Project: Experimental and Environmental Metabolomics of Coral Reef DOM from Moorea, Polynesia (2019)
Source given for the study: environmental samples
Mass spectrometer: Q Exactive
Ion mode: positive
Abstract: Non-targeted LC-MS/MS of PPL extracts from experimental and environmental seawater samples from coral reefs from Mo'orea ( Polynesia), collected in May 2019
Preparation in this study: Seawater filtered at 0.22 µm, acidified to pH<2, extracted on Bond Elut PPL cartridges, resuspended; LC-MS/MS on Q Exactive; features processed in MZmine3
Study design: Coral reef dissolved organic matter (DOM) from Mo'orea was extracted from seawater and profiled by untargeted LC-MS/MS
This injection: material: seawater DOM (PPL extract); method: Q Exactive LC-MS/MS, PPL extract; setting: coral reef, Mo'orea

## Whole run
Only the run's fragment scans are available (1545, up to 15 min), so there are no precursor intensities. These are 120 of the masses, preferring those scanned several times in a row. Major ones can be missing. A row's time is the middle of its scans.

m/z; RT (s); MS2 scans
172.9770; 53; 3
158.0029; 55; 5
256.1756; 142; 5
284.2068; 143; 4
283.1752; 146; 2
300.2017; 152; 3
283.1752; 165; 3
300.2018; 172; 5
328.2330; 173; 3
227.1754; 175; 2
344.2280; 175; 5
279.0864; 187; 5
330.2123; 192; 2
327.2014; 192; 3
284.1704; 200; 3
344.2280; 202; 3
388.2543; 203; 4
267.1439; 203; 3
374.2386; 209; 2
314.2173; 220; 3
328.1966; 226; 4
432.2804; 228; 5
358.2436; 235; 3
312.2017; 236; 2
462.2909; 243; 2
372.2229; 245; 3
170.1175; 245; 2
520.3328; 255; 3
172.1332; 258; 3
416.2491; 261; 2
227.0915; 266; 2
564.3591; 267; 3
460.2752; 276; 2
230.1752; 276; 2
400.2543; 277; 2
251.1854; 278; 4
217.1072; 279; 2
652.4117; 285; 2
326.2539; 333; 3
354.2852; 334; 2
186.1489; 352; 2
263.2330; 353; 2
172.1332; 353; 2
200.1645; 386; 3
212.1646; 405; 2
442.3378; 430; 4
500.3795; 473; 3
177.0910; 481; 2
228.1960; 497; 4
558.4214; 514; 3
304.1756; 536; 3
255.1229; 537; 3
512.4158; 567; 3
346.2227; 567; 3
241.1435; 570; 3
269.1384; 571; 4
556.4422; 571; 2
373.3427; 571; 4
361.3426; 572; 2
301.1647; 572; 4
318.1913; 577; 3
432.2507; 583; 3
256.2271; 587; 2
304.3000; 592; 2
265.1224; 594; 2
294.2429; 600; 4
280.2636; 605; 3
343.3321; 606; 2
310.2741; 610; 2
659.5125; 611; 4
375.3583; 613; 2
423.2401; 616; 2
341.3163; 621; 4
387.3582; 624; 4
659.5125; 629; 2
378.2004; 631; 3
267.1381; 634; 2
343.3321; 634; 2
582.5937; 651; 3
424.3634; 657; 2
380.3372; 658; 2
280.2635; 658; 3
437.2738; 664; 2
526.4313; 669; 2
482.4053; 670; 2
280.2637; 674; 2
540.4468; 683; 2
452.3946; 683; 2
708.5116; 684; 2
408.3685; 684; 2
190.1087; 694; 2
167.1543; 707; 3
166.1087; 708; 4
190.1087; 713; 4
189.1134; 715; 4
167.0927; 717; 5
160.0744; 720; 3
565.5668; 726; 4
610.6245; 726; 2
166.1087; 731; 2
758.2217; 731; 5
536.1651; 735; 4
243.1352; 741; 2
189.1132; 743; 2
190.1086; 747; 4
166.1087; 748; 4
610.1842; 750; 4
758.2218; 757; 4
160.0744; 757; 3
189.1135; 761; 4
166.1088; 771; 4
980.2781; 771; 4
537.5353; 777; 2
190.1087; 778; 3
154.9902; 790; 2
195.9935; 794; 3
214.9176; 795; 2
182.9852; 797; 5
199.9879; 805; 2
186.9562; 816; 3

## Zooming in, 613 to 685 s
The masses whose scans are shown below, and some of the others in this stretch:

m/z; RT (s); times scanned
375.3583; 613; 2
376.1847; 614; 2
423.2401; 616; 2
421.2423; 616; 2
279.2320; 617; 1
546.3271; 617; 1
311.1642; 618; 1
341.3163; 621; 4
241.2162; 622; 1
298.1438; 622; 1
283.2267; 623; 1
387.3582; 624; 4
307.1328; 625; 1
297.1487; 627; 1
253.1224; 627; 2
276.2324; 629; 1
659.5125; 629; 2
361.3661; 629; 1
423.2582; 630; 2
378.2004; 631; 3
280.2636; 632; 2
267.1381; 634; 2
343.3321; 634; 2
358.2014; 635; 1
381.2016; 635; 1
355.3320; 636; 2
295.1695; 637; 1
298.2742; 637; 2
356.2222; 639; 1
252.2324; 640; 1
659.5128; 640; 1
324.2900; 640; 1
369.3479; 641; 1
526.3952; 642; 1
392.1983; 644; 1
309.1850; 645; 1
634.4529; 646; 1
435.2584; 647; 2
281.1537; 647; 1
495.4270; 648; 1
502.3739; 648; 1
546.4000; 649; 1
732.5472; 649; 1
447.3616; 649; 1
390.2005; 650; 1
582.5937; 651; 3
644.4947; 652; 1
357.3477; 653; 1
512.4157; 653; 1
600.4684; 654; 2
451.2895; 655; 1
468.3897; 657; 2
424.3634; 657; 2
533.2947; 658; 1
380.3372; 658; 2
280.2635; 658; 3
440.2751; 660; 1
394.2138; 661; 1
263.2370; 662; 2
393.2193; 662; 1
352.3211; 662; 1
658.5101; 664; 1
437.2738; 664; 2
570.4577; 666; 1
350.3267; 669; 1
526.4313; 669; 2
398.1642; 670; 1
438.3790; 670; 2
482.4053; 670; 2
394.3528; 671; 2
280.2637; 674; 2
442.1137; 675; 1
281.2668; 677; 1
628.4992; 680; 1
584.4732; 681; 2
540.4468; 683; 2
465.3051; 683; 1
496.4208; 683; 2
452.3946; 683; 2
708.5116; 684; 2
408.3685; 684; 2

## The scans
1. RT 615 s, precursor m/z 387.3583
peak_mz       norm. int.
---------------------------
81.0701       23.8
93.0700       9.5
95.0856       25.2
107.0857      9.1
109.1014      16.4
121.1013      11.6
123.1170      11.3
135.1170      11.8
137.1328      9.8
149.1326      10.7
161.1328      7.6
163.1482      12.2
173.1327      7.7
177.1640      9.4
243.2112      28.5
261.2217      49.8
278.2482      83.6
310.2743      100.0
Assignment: Ion formula probably C22H47N2O3+. This ion alone may not settle the call.

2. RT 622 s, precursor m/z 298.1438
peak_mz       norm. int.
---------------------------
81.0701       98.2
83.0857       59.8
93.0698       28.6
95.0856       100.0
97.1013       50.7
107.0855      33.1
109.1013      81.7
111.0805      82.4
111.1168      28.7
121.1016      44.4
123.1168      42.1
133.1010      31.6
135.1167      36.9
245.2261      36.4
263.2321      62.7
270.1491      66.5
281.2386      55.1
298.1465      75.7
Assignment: Fragments: 95.0856 C7H11+, 81.0701 C6H9+. The ion is C18H20NO3+.

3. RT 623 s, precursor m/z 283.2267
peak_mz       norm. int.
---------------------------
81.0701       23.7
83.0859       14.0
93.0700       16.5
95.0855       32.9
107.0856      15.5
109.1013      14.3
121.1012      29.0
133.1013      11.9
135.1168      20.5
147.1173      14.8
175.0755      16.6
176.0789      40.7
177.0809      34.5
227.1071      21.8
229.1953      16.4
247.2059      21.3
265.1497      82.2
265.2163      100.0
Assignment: Fragments: 265.2163 C17H29O2+, 247.2059 C17H27O+, 135.1168 C10H15+, 121.1012 C9H13+, 95.0855 C7H11+, 81.0701 C6H9+. The ion is C17H31O3+.

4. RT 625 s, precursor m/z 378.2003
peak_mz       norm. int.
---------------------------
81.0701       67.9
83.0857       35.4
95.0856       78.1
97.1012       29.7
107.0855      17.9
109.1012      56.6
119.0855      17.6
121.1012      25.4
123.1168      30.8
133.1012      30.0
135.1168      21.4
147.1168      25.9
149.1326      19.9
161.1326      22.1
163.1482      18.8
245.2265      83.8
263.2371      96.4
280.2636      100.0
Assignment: Fragments with one fitting formula: 123.1168 C9H15+, 109.1012 C8H13+, 95.0856 C7H11+, 83.0857 C6H11+, 81.0701 C6H9+.

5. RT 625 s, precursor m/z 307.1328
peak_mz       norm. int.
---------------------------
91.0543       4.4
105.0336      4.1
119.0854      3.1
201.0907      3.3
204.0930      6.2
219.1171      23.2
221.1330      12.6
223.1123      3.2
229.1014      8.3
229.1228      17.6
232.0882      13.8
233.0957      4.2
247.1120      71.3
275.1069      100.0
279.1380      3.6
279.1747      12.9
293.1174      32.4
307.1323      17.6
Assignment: Assigned product ions: 275.1069 C19H15O2+, 247.1120 C18H15O+. Ion formula probably C20H19O3+.

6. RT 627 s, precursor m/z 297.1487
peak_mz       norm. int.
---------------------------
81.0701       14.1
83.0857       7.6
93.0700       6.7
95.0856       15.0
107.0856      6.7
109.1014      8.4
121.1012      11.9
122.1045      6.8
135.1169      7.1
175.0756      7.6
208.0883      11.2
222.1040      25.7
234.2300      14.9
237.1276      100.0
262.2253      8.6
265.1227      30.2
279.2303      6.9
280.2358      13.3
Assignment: Fragment formulas: 265.1227 C18H17O2+, 237.1276 C17H17O+. The ion is C19H21O3+.

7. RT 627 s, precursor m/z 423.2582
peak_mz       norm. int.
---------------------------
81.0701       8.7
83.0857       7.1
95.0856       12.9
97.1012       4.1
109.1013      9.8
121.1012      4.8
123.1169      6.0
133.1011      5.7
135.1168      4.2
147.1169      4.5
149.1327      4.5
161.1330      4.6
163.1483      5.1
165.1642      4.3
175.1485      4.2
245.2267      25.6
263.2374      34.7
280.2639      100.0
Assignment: Fragments with one fitting formula: 123.1169 C9H15+, 109.1013 C8H13+, 95.0856 C7H11+, 83.0857 C6H11+, 81.0701 C6H9+.

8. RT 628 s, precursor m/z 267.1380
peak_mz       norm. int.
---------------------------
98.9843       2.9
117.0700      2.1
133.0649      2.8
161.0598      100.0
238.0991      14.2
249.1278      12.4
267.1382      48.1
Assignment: Assigned ions: 249.1278 C18H17O+, 161.0598 C10H9O2+. The ion is C18H19O2+.

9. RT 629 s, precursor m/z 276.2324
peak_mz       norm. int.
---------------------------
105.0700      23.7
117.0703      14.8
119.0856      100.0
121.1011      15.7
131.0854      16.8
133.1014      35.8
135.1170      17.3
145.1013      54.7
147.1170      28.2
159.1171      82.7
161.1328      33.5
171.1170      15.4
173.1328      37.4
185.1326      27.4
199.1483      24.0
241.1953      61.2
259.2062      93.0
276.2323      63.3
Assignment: Fragments: 259.2062 C18H27O+, 119.0856 C9H11+. The ion is C18H30NO+.

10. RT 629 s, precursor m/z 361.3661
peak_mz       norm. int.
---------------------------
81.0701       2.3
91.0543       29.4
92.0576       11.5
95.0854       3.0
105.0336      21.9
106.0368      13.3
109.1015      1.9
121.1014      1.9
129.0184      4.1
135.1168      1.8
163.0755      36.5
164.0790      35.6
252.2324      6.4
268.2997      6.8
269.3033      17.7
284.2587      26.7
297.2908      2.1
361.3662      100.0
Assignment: The ion is C25H46N+. What was isolated is the M+1 isotope of that ion.

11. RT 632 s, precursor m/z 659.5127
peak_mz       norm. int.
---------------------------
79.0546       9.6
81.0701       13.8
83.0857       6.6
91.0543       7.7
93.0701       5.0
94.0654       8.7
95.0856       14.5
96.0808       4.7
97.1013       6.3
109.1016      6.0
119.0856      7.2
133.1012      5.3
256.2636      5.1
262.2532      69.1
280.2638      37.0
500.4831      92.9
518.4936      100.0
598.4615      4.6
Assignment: Assigned product ions: 518.4936 C34H64NO2+, 500.4831 C34H62NO+, 280.2638 C18H34NO+, 262.2532 C18H32N+. Ion C36H72N2O6P+, likely [M+H]+ of C36H71N2O6P; structure open. Likely class: Organic phosphoric acids and derivatives.

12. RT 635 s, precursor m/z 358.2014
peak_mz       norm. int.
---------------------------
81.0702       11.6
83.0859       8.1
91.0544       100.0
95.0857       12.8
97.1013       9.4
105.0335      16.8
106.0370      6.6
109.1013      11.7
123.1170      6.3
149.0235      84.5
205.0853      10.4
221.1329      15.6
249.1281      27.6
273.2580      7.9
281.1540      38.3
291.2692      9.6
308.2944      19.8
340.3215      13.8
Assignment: Fragment formulas: 281.1540 C19H21O2+, 249.1281 C18H17O+, 149.0235 C8H5O3+, 91.0544 C7H7+. Ion C21H28NO4+, likely [M+NH4]+ of C21H24O4; structure open.

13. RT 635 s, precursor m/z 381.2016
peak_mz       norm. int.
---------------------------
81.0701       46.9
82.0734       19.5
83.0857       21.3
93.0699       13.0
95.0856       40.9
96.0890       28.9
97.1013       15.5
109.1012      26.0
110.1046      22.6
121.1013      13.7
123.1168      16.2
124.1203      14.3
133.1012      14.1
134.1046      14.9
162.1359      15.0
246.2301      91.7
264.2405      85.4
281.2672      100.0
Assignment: Fragments with one fitting formula: 123.1168 C9H15+, 109.1012 C8H13+, 95.0856 C7H11+, 83.0857 C6H11+, 81.0701 C6H9+.

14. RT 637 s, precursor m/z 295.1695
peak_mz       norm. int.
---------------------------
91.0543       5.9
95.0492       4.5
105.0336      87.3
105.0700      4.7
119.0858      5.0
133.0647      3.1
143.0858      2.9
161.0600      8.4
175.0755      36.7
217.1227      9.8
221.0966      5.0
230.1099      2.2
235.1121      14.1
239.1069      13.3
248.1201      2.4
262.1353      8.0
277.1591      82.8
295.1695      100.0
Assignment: Fragment formulas: 277.1591 C20H21O+, 235.1121 C17H15O+, 175.0755 C11H11O2+, 105.0336 C7H5O+. Ion C20H23O2+, likely [M+H]+ of C20H22O2; structure open.

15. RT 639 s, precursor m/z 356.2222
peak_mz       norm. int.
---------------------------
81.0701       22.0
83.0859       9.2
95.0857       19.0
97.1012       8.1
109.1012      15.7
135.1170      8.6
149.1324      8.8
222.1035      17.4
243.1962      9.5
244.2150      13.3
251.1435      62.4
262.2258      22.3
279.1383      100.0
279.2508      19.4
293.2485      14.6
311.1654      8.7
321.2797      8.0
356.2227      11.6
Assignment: The ion is C22H30NO3+. This scan alone may not settle the call.

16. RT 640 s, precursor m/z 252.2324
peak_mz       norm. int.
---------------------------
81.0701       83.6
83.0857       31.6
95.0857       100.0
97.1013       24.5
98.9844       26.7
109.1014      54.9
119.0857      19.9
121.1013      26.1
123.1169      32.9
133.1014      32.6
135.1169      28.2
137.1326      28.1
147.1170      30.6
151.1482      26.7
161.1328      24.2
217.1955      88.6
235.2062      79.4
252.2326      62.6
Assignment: Ion C16H30NO+, likely [M+H]+ of C16H29NO; structure open.

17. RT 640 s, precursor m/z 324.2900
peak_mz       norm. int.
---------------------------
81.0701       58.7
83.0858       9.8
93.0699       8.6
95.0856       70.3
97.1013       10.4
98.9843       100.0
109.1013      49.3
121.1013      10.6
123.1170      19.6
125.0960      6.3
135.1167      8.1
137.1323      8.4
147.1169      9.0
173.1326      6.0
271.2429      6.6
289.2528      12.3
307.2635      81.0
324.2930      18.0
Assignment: Peaks explained: 307.2635 C20H35O2+, 289.2528 C20H33O+, 123.1170 C9H15+, 109.1013 C8H13+, 95.0856 C7H11+, 81.0701 C6H9+. The ion is C20H38NO2+.

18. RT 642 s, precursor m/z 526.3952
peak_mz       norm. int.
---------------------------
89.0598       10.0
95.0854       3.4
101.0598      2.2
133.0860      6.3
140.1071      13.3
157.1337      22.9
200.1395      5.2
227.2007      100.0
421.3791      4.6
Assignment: Fragments: 227.2007 C14H27O2+, 140.1071 C8H14NO+, 133.0860 C6H13O3+, 89.0598 C4H9O2+. Ion formula probably C26H56NO9+. Likely class: Fatty Acyls.

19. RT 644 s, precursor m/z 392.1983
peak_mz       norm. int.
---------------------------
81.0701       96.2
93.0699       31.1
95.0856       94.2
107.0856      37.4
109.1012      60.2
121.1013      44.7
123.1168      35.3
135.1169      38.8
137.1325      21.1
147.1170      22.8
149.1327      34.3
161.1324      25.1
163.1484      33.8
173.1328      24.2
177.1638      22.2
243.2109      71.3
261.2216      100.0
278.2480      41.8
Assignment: Ranked ion formulas (unconfirmed): C21H31NO4P+ 0.21. Fragments with one fitting formula: 135.1169 C10H15+, 121.1013 C9H13+, 109.1012 C8H13+, 95.0856 C7H11+, 81.0701 C6H9+.

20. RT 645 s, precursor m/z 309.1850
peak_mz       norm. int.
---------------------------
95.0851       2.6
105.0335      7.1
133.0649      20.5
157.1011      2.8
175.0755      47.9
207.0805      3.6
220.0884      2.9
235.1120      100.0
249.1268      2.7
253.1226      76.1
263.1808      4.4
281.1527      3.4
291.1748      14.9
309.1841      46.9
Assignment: Assigned ions: 253.1226 C17H17O2+, 235.1120 C17H15O+, 175.0755 C11H11O2+, 133.0649 C9H9O+. Ion C21H25O2+, likely [M+H]+ of C21H24O2; structure open.

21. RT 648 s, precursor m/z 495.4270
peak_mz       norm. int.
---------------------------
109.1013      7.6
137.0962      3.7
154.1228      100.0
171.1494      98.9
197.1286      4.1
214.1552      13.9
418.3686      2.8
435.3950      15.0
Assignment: Peaks explained: 435.3950 C27H51N2O2+, 214.1552 C10H20N3O2+, 171.1494 C9H19N2O+, 154.1228 C9H16NO+. Ion formula probably C28H55N4O3+.

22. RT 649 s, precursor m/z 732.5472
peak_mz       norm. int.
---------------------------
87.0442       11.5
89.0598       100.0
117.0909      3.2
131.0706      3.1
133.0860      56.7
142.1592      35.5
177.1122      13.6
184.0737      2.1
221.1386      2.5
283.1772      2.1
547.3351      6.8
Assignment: The ion is C36H78NO13+. Likely class: Organooxygen compounds.

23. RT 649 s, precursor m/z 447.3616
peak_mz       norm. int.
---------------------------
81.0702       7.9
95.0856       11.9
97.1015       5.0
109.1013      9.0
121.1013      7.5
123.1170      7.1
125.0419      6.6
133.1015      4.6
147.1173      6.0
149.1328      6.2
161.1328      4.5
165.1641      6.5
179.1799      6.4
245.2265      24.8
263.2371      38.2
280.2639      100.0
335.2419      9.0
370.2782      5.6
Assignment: Fragments with one fitting formula: 123.1170 C9H15+, 121.1013 C9H13+, 109.1013 C8H13+, 95.0856 C7H11+, 81.0702 C6H9+.

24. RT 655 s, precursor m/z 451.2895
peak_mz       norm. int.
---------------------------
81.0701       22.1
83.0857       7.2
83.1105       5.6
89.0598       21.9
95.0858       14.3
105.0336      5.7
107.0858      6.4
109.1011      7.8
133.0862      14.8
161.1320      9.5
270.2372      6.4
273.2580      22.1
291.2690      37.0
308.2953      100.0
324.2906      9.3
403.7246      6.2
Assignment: Fragments with one fitting formula: 133.0862 C6H13O3+, 109.1011 C8H13+, 95.0858 C7H11+, 89.0598 C4H9O2+, 81.0701 C6H9+. Commonly read as 89.0598 (polyethylene glycol unit), though other structures fit.

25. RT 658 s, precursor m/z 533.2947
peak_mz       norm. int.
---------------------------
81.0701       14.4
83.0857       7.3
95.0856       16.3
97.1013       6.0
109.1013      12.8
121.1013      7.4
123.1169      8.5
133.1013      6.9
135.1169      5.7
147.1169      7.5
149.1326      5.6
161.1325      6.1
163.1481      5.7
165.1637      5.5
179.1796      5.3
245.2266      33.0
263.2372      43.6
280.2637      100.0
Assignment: Ranked ion formulas (unconfirmed): C31H41N4O2S+ 0.11. Fragments with one fitting formula: 147.1169 C11H15+, 123.1169 C9H15+, 109.1013 C8H13+, 95.0856 C7H11+, 81.0701 C6H9+.

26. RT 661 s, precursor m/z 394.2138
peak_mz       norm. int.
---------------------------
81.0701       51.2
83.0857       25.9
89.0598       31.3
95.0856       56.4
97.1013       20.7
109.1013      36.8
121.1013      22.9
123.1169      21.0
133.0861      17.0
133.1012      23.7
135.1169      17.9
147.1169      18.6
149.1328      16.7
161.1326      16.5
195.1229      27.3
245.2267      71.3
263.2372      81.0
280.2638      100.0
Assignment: Fragments with one fitting formula: 109.1013 C8H13+, 95.0856 C7H11+, 89.0598 C4H9O2+, 83.0857 C6H11+, 81.0701 C6H9+. Commonly read as 89.0598 (polyethylene glycol unit), though other structures fit.

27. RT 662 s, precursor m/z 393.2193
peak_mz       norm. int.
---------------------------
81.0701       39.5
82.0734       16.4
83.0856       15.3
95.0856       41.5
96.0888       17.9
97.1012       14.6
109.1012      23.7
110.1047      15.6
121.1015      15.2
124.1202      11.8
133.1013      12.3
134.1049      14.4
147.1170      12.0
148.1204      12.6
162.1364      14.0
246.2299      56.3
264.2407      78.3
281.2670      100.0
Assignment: Fragments with one fitting formula: 121.1015 C9H13+, 109.1012 C8H13+, 95.0856 C7H11+, 83.0856 C6H11+, 81.0701 C6H9+.

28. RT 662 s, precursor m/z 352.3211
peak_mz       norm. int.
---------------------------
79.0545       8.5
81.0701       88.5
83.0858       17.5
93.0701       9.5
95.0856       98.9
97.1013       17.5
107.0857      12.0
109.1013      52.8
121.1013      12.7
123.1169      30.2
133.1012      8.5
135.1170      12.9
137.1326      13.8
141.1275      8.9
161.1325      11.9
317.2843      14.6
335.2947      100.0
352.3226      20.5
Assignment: Fragment formulas: 335.2947 C22H39O2+, 123.1169 C9H15+, 109.1013 C8H13+, 95.0856 C7H11+, 83.0858 C6H11+, 81.0701 C6H9+. The ion is C22H42NO2+.

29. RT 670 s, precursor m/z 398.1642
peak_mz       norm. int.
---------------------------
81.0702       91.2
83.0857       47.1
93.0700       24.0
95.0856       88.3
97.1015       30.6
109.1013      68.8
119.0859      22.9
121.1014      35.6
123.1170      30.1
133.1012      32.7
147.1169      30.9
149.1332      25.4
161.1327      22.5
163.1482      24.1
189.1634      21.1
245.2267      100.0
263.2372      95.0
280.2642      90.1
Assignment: Fragments with one fitting formula: 121.1014 C9H13+, 109.1013 C8H13+, 95.0856 C7H11+, 83.0857 C6H11+, 81.0702 C6H9+.

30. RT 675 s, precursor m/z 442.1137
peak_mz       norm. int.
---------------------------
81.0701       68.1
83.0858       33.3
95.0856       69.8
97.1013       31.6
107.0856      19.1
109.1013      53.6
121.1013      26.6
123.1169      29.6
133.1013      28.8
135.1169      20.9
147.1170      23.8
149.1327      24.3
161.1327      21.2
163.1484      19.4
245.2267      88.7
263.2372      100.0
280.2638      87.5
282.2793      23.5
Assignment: Fragments with one fitting formula: 109.1013 C8H13+, 97.1013 C7H13+, 95.0856 C7H11+, 83.0858 C6H11+, 81.0701 C6H9+.

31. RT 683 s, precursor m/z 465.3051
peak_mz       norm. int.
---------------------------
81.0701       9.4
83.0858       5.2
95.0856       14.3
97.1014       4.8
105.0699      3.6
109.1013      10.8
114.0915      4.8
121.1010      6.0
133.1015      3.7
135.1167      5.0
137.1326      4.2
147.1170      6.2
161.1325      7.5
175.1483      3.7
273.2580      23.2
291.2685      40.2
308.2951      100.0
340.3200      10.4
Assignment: Fragments with one fitting formula: 161.1325 C12H17+, 147.1170 C11H15+, 109.1013 C8H13+, 95.0856 C7H11+, 81.0701 C6H9+.

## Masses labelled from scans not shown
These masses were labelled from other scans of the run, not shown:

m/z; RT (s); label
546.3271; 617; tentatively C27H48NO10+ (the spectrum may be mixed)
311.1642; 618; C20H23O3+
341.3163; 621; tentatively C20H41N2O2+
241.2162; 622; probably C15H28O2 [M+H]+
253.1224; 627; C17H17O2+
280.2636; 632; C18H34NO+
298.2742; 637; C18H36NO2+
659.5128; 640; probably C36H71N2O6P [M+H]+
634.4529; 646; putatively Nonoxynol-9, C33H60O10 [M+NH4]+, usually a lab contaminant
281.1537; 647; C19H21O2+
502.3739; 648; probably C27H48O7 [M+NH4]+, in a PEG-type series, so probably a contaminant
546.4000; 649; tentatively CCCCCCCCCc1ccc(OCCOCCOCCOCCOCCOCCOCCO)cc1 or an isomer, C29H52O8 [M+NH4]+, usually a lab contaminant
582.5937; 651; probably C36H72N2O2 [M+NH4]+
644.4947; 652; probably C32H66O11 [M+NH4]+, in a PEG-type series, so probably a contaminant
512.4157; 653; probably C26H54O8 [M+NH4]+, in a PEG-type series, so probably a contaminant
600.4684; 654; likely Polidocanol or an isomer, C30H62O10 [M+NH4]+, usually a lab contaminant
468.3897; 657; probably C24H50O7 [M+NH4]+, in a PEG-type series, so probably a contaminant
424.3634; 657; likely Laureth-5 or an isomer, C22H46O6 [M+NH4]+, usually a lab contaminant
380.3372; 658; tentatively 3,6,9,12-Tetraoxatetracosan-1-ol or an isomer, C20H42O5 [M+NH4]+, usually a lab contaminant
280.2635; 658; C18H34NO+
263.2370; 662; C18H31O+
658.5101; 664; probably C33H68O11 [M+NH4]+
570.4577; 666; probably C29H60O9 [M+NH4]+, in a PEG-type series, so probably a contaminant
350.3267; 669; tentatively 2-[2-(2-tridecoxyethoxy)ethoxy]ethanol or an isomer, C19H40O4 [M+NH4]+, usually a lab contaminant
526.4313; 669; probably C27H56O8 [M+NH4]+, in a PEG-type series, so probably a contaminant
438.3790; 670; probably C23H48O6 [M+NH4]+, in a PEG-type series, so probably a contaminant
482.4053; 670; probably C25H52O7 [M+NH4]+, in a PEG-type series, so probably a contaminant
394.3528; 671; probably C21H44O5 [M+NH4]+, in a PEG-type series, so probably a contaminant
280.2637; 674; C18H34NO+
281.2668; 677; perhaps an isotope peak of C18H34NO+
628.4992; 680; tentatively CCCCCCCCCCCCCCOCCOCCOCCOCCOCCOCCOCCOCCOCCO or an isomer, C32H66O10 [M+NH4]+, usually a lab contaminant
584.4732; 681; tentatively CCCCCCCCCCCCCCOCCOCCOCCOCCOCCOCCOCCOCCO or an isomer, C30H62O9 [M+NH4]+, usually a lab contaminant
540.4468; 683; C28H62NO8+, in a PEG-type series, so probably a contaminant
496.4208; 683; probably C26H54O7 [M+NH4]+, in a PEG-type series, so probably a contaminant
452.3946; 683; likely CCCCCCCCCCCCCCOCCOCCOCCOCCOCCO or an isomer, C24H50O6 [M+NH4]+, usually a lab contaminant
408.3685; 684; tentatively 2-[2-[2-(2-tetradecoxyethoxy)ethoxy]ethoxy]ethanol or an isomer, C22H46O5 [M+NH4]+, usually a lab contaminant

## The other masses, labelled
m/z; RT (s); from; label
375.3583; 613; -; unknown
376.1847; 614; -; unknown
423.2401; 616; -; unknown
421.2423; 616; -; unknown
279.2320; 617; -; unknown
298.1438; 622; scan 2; C18H20NO3+
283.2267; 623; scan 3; C17H31O3+
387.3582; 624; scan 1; tentatively C22H47N2O3+
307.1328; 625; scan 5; tentatively C20H19O3+
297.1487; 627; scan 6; C19H21O3+
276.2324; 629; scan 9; C18H30NO+
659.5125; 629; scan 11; probably C36H71N2O6P [M+H]+
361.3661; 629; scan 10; perhaps an isotope peak of C25H46N+
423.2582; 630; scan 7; unknown
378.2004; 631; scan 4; unknown
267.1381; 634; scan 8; C18H19O2+
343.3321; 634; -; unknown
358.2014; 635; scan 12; probably C21H24O4 [M+NH4]+
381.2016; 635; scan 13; unknown
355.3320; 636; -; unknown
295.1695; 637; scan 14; probably C20H22O2 [M+H]+
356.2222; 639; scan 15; probably C22H30NO3+
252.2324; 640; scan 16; probably C16H29NO [M+H]+
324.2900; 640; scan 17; C20H38NO2+
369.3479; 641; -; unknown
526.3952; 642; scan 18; tentatively C26H56NO9+
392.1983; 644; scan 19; unknown
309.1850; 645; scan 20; probably C21H24O2 [M+H]+
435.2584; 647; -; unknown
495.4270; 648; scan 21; tentatively C28H55N4O3+
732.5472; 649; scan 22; C36H78NO13+, in a PEG-type series, so probably a contaminant
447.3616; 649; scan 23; unknown
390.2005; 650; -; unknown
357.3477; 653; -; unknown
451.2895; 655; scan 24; unknown
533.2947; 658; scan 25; unknown
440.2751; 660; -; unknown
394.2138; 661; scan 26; unknown
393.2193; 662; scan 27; unknown
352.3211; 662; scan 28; C22H42NO2+
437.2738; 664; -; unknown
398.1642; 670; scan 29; unknown
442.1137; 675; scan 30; unknown
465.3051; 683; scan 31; unknown
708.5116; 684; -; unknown